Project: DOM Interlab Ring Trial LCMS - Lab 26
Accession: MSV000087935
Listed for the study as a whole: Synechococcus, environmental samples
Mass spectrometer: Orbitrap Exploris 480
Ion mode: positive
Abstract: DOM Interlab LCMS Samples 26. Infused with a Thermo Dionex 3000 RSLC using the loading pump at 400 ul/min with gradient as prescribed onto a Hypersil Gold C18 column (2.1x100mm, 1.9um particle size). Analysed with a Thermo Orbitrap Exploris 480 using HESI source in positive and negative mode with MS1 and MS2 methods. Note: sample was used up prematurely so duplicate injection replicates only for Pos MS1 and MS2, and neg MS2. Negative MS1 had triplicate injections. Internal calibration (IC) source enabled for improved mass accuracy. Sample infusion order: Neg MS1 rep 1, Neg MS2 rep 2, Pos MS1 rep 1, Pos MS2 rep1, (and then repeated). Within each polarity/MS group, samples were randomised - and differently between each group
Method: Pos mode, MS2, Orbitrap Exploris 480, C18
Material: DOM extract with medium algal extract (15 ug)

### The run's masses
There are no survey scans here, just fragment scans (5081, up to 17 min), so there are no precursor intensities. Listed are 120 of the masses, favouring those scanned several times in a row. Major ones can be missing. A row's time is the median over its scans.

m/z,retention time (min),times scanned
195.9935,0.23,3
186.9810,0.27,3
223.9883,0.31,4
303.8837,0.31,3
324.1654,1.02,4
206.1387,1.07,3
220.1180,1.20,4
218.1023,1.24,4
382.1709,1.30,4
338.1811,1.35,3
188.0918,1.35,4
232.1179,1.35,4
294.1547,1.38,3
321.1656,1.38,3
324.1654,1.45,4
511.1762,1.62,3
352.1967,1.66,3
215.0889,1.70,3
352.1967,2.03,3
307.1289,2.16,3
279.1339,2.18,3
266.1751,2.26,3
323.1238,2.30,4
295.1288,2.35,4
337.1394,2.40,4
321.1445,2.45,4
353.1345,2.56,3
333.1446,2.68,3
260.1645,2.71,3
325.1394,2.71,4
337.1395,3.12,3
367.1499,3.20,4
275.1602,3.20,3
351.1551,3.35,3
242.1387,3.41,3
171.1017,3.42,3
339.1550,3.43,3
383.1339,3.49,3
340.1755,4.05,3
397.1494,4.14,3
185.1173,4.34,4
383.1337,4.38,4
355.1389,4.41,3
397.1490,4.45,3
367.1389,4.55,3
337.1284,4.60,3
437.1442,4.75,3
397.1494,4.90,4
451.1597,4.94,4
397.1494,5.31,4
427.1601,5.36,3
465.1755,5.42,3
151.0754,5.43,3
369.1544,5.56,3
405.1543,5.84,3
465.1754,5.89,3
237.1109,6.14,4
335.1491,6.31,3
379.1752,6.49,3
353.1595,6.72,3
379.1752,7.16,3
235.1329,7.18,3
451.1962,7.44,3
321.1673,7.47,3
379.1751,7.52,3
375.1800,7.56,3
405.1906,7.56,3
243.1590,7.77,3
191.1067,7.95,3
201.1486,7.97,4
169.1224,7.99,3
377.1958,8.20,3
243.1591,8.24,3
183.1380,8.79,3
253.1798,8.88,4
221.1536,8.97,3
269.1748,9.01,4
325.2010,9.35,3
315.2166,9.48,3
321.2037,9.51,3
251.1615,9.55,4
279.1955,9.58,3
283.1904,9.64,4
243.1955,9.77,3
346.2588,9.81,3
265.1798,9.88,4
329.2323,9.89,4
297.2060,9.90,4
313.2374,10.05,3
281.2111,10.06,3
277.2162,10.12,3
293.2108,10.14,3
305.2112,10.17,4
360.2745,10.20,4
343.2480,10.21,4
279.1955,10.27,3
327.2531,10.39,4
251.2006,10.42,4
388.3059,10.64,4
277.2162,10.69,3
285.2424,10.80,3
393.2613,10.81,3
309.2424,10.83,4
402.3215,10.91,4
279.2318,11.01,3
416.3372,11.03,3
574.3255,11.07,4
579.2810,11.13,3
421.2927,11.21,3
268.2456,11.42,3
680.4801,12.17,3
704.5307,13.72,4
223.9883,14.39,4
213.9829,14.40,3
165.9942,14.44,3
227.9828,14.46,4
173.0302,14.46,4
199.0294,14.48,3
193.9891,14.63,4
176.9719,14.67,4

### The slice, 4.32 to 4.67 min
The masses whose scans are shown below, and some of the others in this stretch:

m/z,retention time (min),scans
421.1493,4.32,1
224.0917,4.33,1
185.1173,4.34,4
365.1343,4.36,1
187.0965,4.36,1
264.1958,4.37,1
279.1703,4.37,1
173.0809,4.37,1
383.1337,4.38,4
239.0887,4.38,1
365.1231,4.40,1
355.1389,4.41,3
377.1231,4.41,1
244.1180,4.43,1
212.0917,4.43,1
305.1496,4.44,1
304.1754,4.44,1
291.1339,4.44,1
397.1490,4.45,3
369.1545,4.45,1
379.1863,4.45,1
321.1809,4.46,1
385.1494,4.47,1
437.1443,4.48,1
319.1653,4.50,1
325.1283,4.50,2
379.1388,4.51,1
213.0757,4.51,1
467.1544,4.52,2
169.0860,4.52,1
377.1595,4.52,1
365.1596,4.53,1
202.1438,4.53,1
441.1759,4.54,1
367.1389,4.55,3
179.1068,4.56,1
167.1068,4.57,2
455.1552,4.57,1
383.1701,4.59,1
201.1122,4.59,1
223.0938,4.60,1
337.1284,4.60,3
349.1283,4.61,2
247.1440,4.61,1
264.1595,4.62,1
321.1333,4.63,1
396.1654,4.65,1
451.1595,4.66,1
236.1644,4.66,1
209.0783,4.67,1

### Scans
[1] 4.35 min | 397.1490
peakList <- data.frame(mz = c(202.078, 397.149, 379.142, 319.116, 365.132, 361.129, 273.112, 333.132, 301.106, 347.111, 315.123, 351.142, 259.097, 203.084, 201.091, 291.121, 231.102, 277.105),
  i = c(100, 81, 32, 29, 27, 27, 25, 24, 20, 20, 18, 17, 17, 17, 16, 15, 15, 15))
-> Ion C19H25O9+, likely [M+H]+ of C19H24O9; structure open. (p = 0.90).
Annotated peaks:
201.091 C13H13O2+
231.102 C14H15O3+
259.097 C15H15O4+
273.112 C16H17O4+
301.106 C17H17O5+
315.123 C18H19O5+
361.129 C19H21O7+ (loss of 2 H2O)
397.149 C19H25O9+ (precursor)

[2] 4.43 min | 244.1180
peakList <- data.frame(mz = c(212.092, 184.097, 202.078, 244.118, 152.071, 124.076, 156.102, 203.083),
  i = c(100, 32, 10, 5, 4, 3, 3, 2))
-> Ion C11H18NO5+, likely [M+H]+ of C11H17NO5; structure open. (p = 0.97). Likely class: Carboxylic acids and derivatives.
Annotated peaks:
184.097 C9H14NO3+ (loss of C2H4O2)
212.092 C10H14NO4+ (loss of CH4O)
244.118 C11H18NO5+ (precursor)

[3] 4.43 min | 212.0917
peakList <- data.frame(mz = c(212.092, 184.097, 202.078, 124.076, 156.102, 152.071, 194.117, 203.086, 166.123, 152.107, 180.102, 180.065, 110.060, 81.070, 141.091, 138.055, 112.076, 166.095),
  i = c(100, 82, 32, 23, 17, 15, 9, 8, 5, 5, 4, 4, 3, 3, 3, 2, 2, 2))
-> Composition C10H14NO4+; not identified further. (p = 0.99).
Annotated peaks:
110.060 C6H8NO+
124.076 C7H10NO+ (loss of C3H4O3)
152.071 C8H10NO2+ (loss of C2H4O2)
156.102 C8H14NO2+ (loss of C2O2)
180.065 C9H10NO3+ (loss of CH4O)
184.097 C9H14NO3+ (loss of CO)
212.092 C10H14NO4+ (precursor)

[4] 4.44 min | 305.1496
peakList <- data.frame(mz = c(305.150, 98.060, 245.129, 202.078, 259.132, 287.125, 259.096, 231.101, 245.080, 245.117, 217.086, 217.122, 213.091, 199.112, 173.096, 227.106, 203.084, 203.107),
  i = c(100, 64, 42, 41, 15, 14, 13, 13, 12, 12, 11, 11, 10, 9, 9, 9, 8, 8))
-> Best ion formula, uncertain: C16H21N2O4+. (p = 0.75).
Annotated peaks:
98.060 C5H8NO+
173.096 C12H13O+
199.112 C14H15O+
203.107 C13H15O2+
213.091 C14H13O2+ (loss of C2H8N2O2)
217.086 C13H13O3+ (loss of C3H8N2O)
217.122 C14H17O2+ (loss of C2H4N2O2)
227.106 C15H15O2+ (loss of CH6N2O2)
231.101 C14H15O3+ (loss of C2H6N2O)
245.080 C14H13O4+ (loss of C2H8N2)
245.117 C15H17O3+ (loss of CH4N2O)
245.129 C14H17N2O2+ (loss of C2H4O2)
259.096 C15H15O4+ (loss of CH6N2)
305.150 C16H21N2O4+ (precursor)

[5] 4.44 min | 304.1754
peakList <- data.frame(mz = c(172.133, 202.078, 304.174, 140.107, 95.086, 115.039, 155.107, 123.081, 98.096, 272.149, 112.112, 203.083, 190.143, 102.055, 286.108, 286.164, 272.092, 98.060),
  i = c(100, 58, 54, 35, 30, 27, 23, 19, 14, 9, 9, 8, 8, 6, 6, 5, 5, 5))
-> Ion C14H26NO6+, likely [M+H]+ of C14H25NO6; structure open. (p = 0.94).
Annotated peaks:
95.086 C7H11+
98.060 C5H8NO+
98.096 C6H12N+
102.055 C4H8NO2+
112.112 C7H14N+
115.039 C5H7O3+
123.081 C8H11O+
140.107 C8H14NO+
155.107 C9H15O2+
172.133 C9H18NO2+
190.143 C9H20NO3+
272.149 C13H22NO5+ (loss of CH4O)
304.174 C14H26NO6+ (precursor)

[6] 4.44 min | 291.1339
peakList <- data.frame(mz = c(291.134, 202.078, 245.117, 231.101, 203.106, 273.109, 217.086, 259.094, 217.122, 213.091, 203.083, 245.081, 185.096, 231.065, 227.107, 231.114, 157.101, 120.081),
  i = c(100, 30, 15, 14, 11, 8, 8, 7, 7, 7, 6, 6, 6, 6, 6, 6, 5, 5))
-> Best ion formula, uncertain: C15H19N2O4+. The call may need more than this one scan. (p = 0.75).
Annotated peaks:
120.081 C8H10N+
157.101 C12H13+
185.096 C13H13O+
203.106 C13H15O2+ (loss of C2H4N2O2)
213.091 C14H13O2+ (loss of CH6N2O2)
217.086 C13H13O3+ (loss of C2H6N2O)
217.122 C14H17O2+ (loss of CH2N2O2)
231.065 C13H11O4+ (loss of C2H8N2)
231.101 C14H15O3+ (loss of CH4N2O)
245.081 C14H13O4+ (loss of CH6N2)
291.134 C15H19N2O4+ (precursor)

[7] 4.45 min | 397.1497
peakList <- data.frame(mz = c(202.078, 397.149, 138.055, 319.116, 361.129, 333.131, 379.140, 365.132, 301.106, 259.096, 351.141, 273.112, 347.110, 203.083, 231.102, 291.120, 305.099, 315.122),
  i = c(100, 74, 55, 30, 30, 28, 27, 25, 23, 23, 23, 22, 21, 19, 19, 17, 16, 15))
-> Ion C19H25O9+, likely [M+H]+ of C19H24O9; structure open. This scan alone may not settle the call. (p = 0.91).
Annotated peaks:
231.102 C14H15O3+
259.096 C15H15O4+
273.112 C16H17O4+
301.106 C17H17O5+
315.122 C18H19O5+
361.129 C19H21O7+ (loss of 2 H2O)
397.149 C19H25O9+ (precursor)

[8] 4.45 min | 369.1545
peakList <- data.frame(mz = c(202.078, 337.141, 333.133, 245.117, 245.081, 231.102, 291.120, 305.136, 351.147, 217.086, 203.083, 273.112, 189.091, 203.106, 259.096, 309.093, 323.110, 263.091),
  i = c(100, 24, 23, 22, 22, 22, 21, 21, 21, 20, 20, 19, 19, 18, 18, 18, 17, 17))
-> Ion C18H25O8+, likely [M+H]+ of C18H24O8; structure open. (p = 0.82).
Annotated peaks:
189.091 C12H13O2+
203.106 C13H15O2+
217.086 C13H13O3+
231.102 C14H15O3+
245.117 C15H17O3+
259.096 C15H15O4+
263.091 C14H15O5+
273.112 C16H17O4+
333.133 C18H21O6+ (loss of 2 H2O)

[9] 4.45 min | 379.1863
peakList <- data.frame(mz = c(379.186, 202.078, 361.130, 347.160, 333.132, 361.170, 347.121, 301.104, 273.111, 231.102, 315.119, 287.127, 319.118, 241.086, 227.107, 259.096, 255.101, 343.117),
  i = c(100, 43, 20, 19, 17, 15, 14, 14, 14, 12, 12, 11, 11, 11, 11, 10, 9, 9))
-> Losses from the precursor: CH4O to 347.160. No formula scored well. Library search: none.

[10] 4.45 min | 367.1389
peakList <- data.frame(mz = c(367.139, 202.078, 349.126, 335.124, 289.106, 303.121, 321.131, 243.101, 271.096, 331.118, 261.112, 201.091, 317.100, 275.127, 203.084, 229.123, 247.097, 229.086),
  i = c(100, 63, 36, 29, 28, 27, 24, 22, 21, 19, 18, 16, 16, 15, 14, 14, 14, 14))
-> Ion C18H23O8+, likely [M+H]+ of C18H22O8; structure open. (p = 0.89).
Annotated peaks:
201.091 C13H13O2+
229.086 C14H13O3+
229.123 C15H17O2+
243.101 C15H15O3+
247.097 C14H15O4+
261.112 C15H17O4+
271.096 C16H15O4+
331.118 C18H19O6+ (loss of 2 H2O)
367.139 C18H23O8+ (precursor)

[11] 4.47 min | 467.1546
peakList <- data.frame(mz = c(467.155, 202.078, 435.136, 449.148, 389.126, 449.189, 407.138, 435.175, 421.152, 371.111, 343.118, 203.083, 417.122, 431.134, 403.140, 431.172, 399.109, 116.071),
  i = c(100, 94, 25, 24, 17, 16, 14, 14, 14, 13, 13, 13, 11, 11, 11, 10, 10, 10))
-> Losses from the precursor: 2 H2O to 431.134. Low-mass fragments fit 116.071 C5H10NO2+. No formula scored well. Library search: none.

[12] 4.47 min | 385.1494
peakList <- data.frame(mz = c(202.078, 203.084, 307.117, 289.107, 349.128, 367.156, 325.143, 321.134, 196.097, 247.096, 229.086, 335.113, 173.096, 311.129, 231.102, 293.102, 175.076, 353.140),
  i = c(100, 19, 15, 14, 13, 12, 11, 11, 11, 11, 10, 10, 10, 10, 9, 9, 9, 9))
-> Best ion formula, uncertain: C18H25O9+. (p = 0.72).
Annotated peaks:
173.096 C12H13O+
175.076 C11H11O2+
231.102 C14H15O3+
247.096 C14H15O4+
289.107 C16H17O5+
293.102 C15H17O6+ (loss of C3H8O3)
307.117 C16H19O6+ (loss of C2H6O3)
321.134 C17H21O6+ (loss of CH2O2 + H2O)
335.113 C17H19O7+
349.128 C18H21O7+ (loss of 2 H2O)

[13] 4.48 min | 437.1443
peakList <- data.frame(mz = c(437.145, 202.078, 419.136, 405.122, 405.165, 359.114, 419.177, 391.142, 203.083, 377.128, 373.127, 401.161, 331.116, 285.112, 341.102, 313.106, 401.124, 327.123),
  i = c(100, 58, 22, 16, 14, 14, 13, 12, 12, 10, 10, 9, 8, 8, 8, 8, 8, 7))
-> Best ion formula, uncertain: C21H25O10+.

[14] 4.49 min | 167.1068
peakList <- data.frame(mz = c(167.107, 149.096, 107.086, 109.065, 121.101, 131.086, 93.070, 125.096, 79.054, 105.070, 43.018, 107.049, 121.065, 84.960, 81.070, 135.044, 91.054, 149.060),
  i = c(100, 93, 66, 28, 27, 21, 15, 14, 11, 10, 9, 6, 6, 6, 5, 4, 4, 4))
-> Composition C10H15O2+; not identified further. May be an in-source fragment. (p = 1.00).
Annotated peaks:
43.018 C2H3O+
79.054 C6H7+ (loss of C4H8O2)
81.070 C6H9+ (loss of C4H6O2)
91.054 C7H7+ (loss of C3H8O2)
93.070 C7H9+ (loss of C3H6O2)
105.070 C8H9+ (loss of C2H6O2)
107.049 C7H7O+ (loss of C3H8O)
107.086 C8H11+ (loss of C2H4O2)
109.065 C7H9O+ (loss of C3H6O)
121.065 C8H9O+ (loss of C2H6O)
121.101 C9H13+ (loss of CH2O2)
125.096 C8H13O+ (loss of C2H2O)
131.086 C10H11+ (loss of 2 H2O)
149.096 C10H13O+ (loss of H2O)
167.107 C10H15O2+ (precursor)

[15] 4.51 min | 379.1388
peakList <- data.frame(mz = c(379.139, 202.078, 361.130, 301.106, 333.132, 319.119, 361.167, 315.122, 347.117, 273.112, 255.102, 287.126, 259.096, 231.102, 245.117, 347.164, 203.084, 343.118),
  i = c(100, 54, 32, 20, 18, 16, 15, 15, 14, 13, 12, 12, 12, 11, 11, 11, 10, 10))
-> Ion C19H23O8+, likely [M+H]+ of C19H22O8; structure open. (p = 0.83).
Annotated peaks:
231.102 C14H15O3+
245.117 C15H17O3+
255.102 C16H15O3+
259.096 C15H15O4+
273.112 C16H17O4+
315.122 C18H19O5+ (loss of CH2O2 + H2O)
343.118 C19H19O6+ (loss of 2 H2O)
379.139 C19H23O8+ (precursor)

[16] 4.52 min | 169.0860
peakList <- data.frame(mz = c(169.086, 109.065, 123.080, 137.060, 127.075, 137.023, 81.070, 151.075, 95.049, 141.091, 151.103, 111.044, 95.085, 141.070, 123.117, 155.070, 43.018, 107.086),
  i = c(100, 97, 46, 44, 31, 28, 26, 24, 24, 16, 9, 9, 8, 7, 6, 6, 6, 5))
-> Composition C9H13O3+; not identified further. (p = 0.99).
Annotated peaks:
43.018 C2H3O+
81.070 C6H9+ (loss of C3H4O3)
95.049 C6H7O+ (loss of C3H6O2)
95.085 C7H11+ (loss of C2H2O3)
107.086 C8H11+ (loss of CH2O3)
109.065 C7H9O+ (loss of C2H4O2)
111.044 C6H7O2+ (loss of C3H6O)
123.080 C8H11O+ (loss of CH2O2)
127.075 C7H11O2+ (loss of C2H2O)
137.060 C8H9O2+ (loss of CH4O)
141.091 C8H13O2+ (loss of CO)
151.075 C9H11O2+ (loss of H2O)
155.070 C8H11O3+ (loss of CH2)
169.086 C9H13O3+ (precursor)

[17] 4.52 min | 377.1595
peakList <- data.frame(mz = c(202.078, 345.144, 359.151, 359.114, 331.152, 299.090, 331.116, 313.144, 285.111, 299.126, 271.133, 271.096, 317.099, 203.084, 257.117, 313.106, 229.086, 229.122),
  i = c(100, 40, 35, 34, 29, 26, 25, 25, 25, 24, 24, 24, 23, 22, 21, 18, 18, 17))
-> Losses from the precursor: CH2O2 + H2O to 313.144. No formula scored well. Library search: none.

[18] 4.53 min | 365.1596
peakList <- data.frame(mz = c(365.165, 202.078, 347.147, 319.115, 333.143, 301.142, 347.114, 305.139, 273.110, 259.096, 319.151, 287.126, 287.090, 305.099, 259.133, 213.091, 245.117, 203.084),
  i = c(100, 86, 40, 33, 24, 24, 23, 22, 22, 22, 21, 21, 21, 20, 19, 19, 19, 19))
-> Losses from the precursor: C2H4O2 to 305.139. No formula scored well. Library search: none.

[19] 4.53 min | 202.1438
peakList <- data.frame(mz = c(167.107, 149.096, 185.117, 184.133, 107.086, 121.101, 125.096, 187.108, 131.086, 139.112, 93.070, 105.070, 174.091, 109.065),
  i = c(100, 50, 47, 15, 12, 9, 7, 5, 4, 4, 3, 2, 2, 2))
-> Ion C10H20NO3+, likely [M+NH4]+ of C10H16O3; structure open. (p = 0.97). Likely class: Lactones.
Chance of each structure for C10H16O3 [M+NH4]+:
CC(=O)CCCCC1CCC(=O)O1 (in silico) 17%
CC(=O)CCC1CC(=O)OC1(C)C 3%
6,6-dimethyl-5-(2-oxopropyl)oxan-2-one, CC(=O)CC1CCC(=O)OC1(C)C 3%
none of these 77%
Annotated peaks:
107.086 C8H11+
121.101 C9H13+
125.096 C8H13O+ (loss of C2H7NO2)
131.086 C10H11+
149.096 C10H13O+ (loss of 2 H2O + NH3)
167.107 C10H15O2+ (loss of H2O + NH3)
184.133 C10H18NO2+ (loss of H2O)
185.117 C10H17O3+ (loss of NH3)

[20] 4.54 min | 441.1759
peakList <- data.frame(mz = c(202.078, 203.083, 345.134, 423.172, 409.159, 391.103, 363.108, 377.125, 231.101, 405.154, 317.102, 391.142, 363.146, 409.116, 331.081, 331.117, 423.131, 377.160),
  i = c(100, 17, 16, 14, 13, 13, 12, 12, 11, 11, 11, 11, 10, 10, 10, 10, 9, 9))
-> Best ion formula, uncertain: C21H29O10+. (p = 0.72).
Annotated peaks:
231.101 C14H15O3+
331.117 C18H19O6+
345.134 C19H21O6+
363.108 C18H19O8+
377.160 C20H25O7+ (loss of CH2O2 + H2O)
405.154 C21H25O8+ (loss of 2 H2O)

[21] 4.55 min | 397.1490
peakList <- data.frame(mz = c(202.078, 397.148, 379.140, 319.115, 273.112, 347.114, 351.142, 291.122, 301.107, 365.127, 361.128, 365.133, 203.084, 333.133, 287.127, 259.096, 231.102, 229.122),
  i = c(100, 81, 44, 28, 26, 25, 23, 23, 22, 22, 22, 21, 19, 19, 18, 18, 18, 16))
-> Ion C19H25O9+, likely [M+H]+ of C19H24O9; structure open. (p = 0.91).
Annotated peaks:
229.122 C15H17O2+
231.102 C14H15O3+
259.096 C15H15O4+
273.112 C16H17O4+
287.127 C17H19O4+
291.122 C16H19O5+
301.107 C17H17O5+
333.133 C18H21O6+ (loss of CH2O2 + H2O)
361.128 C19H21O7+ (loss of 2 H2O)
397.148 C19H25O9+ (precursor)

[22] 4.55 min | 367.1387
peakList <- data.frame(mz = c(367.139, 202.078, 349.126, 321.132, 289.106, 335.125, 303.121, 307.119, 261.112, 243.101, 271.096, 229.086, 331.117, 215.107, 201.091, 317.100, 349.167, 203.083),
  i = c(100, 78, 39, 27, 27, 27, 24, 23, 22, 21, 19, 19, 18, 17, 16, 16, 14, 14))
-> Ion C18H23O8+, likely [M+H]+ of C18H22O8; structure open. (p = 0.88).
Annotated peaks:
201.091 C13H13O2+
215.107 C14H15O2+
229.086 C14H13O3+
243.101 C15H15O3+
261.112 C15H17O4+
271.096 C16H15O4+
331.117 C18H19O6+ (loss of 2 H2O)
367.139 C18H23O8+ (precursor)

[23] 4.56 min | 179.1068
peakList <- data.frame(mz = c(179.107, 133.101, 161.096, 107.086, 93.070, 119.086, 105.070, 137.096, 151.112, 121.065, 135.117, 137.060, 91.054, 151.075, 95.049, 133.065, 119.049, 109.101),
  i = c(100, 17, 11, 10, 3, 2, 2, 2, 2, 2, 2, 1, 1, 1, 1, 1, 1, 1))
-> Composition C11H15O2+; not identified further. (p = 1.00).
Annotated peaks:
91.054 C7H7+ (loss of C4H8O2)
93.070 C7H9+ (loss of C4H6O2)
95.049 C6H7O+ (loss of C5H8O)
105.070 C8H9+ (loss of C3H6O2)
107.086 C8H11+ (loss of C3H4O2)
109.101 C8H13+ (loss of C3H2O2)
119.049 C8H7O+ (loss of C3H8O)
119.086 C9H11+ (loss of C2H4O2)
121.065 C8H9O+ (loss of C3H6O)
133.065 C9H9O+ (loss of C2H6O)
133.101 C10H13+ (loss of CH2O2)
135.117 C10H15+ (loss of CO2)
137.060 C8H9O2+ (loss of C3H6)
137.096 C9H13O+ (loss of C2H2O)
151.075 C9H11O2+ (loss of C2H4)
151.112 C10H15O+ (loss of CO)
161.096 C11H13O+ (loss of H2O)
179.107 C11H15O2+ (precursor)

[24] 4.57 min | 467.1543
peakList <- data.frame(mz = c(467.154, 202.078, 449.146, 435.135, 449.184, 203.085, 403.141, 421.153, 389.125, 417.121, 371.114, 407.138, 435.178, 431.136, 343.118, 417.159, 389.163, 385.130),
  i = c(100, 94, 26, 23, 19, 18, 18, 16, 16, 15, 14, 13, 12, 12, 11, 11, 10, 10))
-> Best ion formula, uncertain: C22H27O11+.

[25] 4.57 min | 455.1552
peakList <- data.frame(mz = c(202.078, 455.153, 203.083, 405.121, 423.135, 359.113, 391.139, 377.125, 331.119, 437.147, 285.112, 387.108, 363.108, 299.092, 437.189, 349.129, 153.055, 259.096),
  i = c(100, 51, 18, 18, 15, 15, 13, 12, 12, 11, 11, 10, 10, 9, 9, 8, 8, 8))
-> Ion C21H27O11+, likely [M+H]+ of C21H26O11; structure open. This scan alone may not settle the call. (p = 0.75).
Annotated peaks:
153.055 C8H9O3+
259.096 C15H15O4+
285.112 C17H17O4+
349.129 C18H21O7+
359.113 C19H19O7+
363.108 C18H19O8+ (loss of C3H8O3)
387.108 C20H19O8+
391.139 C20H23O8+ (loss of CH2O2 + H2O)
455.153 C21H27O11+ (precursor)

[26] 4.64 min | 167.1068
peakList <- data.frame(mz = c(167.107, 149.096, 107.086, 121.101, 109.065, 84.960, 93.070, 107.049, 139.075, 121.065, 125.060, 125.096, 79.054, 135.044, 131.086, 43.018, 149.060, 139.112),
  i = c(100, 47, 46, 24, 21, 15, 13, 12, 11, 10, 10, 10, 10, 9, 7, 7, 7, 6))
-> Composition C10H15O2+; not identified further. (p = 1.00).
Annotated peaks:
43.018 C2H3O+
79.054 C6H7+ (loss of C4H8O2)
93.070 C7H9+ (loss of C3H6O2)
107.049 C7H7O+ (loss of C3H8O)
107.086 C8H11+ (loss of C2H4O2)
109.065 C7H9O+ (loss of C3H6O)
121.065 C8H9O+ (loss of C2H6O)
121.101 C9H13+ (loss of CH2O2)
125.060 C7H9O2+ (loss of C3H6)
125.096 C8H13O+ (loss of C2H2O)
131.086 C10H11+ (loss of 2 H2O)
139.075 C8H11O2+ (loss of C2H4)
139.112 C9H15O+ (loss of CO)
149.096 C10H13O+ (loss of H2O)
167.107 C10H15O2+ (precursor)

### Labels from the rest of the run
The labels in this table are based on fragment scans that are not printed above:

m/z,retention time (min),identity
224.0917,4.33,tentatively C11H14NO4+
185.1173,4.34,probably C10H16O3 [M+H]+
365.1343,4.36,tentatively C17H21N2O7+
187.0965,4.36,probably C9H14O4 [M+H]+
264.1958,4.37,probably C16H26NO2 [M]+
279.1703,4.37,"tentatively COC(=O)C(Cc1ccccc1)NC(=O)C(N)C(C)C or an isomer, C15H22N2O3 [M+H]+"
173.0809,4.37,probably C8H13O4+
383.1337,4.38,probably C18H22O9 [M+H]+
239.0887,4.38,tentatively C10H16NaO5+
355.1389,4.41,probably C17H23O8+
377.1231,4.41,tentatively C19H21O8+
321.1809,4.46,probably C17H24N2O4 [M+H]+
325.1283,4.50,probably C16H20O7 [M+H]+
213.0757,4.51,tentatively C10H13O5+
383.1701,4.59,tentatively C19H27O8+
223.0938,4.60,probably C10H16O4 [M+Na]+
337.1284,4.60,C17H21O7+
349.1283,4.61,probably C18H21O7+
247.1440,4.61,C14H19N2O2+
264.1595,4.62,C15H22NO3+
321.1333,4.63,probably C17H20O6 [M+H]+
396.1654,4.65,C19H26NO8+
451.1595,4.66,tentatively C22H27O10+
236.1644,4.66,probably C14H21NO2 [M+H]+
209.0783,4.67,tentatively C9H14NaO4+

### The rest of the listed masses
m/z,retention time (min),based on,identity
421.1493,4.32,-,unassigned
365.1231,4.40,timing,probably [M+H-H2O]+ of the molecule that gives 383.1337 (C18H22O9)
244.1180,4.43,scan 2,probably C11H17NO5 [M+H]+
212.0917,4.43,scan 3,C10H14NO4+
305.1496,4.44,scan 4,tentatively C16H21N2O4+
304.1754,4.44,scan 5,probably C14H25NO6 [M+H]+
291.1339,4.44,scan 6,tentatively C15H19N2O4+
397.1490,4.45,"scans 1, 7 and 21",probably C19H24O9 [M+H]+
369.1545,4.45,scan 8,probably C18H24O8 [M+H]+
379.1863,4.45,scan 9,unassigned
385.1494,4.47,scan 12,tentatively C18H25O9+
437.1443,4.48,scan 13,tentatively C21H25O10+
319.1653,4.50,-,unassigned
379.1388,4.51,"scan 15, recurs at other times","probably C19H22O8 [M+H]+ (perhaps background, or a peak's tail)"
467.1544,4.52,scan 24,tentatively C22H27O11+
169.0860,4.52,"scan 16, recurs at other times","C9H13O3+ (perhaps background, or a peak's tail)"
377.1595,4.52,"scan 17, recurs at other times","unassigned (perhaps background, or a peak's tail)"
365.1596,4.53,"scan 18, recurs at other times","unassigned (perhaps background, or a peak's tail)"
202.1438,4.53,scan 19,probably C10H16O3 [M+NH4]+
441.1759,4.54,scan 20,tentatively C21H29O10+
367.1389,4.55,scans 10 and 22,probably C18H22O8 [M+H]+
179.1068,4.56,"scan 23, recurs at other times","C11H15O2+ (perhaps background, or a peak's tail)"
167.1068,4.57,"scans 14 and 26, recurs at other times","C10H15O2+ (perhaps background, or a peak's tail)"
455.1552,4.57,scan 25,probably C21H26O11 [M+H]+
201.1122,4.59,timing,probably [M+H]+ of the molecule that gives 223.0938 (C10H16O4)

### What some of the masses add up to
- At 4.38 min, 2 masses probably come from one molecule, C18H22O9: 383.1337 [M+H]+ and 365.1231 [M+H-H2O]+.
- At 4.60 min, 2 masses probably come from one molecule, C10H16O4: 223.0938 [M+Na]+ and 201.1122 [M+H]+.